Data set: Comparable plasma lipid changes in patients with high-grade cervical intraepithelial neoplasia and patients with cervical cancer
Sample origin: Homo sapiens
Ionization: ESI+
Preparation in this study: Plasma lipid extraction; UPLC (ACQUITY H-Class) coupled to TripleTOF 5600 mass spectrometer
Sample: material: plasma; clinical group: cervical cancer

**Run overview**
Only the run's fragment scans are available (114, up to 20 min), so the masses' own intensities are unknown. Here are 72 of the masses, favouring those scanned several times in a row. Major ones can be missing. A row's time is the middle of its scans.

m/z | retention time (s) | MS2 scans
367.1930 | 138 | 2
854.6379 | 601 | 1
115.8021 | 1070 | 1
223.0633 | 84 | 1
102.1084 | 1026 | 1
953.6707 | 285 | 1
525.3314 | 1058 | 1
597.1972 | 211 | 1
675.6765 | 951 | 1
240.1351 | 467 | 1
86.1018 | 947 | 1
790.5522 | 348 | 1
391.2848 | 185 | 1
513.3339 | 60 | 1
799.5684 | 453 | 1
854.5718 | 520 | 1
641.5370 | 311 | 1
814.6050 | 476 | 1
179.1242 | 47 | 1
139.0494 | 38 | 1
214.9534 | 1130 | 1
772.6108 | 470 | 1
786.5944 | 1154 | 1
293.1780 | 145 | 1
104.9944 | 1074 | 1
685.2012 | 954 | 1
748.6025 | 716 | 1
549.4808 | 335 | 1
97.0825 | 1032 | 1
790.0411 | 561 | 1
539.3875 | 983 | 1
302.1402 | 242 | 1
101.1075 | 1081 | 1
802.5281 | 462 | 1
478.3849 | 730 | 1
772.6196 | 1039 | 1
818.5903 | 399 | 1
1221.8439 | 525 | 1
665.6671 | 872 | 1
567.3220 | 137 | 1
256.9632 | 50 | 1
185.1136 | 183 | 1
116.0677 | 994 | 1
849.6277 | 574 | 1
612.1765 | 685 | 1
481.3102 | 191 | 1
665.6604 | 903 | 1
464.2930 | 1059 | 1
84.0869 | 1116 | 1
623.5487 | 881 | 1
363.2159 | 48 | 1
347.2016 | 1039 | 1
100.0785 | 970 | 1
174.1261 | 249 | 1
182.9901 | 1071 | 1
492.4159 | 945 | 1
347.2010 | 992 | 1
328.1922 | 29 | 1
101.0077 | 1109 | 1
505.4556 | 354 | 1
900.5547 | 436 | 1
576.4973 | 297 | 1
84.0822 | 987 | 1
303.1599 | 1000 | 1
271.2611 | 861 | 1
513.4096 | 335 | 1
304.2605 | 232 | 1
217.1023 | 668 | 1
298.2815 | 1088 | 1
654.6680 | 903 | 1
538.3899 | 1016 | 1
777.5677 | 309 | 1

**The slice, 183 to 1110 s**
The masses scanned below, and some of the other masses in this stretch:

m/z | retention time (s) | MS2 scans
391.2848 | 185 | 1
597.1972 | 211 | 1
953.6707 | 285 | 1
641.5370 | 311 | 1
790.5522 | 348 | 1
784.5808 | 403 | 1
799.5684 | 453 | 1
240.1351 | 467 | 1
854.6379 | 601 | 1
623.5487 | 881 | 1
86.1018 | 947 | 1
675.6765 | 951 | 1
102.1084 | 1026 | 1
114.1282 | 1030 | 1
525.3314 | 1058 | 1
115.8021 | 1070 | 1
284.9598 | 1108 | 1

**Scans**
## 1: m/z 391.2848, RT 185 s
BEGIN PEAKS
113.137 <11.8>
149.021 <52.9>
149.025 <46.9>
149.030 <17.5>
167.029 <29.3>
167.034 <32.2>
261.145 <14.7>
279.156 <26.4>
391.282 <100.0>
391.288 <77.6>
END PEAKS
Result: Tentative composition C24H39O4+.

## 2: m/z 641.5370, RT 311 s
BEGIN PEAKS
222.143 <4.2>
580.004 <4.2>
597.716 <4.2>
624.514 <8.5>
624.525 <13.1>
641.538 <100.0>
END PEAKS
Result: Likely inorganic or metal-containing ion. (p = 0.65)

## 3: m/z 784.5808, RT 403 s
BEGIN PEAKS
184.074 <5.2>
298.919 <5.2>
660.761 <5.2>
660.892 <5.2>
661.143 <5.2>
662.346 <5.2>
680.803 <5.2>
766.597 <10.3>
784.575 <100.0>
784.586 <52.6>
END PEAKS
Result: Tentative composition C44H83NO8P+.

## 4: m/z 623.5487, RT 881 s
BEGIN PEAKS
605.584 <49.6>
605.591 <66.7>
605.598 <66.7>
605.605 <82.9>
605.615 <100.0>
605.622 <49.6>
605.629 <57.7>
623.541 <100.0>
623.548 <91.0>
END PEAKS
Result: Likely inorganic or metal-containing ion. (p = 0.65)

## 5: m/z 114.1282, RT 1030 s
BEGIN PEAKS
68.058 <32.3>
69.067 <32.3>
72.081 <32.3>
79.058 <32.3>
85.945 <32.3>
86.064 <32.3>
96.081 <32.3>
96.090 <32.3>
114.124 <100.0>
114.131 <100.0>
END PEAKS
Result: Tentative composition C7H16N+.

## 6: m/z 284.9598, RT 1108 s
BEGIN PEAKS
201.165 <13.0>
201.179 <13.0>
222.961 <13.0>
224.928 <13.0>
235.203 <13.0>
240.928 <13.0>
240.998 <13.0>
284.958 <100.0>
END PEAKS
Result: Tentative composition C6H13Cl3O4P+.

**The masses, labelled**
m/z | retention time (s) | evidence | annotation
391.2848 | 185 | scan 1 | tentatively C24H39O4+
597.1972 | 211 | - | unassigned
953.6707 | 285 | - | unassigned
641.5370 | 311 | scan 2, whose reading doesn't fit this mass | unassigned
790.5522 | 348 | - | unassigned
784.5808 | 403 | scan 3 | tentatively C44H83NO8P+
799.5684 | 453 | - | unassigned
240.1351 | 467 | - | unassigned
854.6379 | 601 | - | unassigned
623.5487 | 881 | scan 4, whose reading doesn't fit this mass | unassigned
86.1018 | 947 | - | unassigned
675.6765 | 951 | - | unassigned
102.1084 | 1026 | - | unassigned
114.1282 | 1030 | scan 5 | tentatively C7H16N+
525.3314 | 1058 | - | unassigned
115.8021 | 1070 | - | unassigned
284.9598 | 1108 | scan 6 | tentatively C6H13Cl3O4P+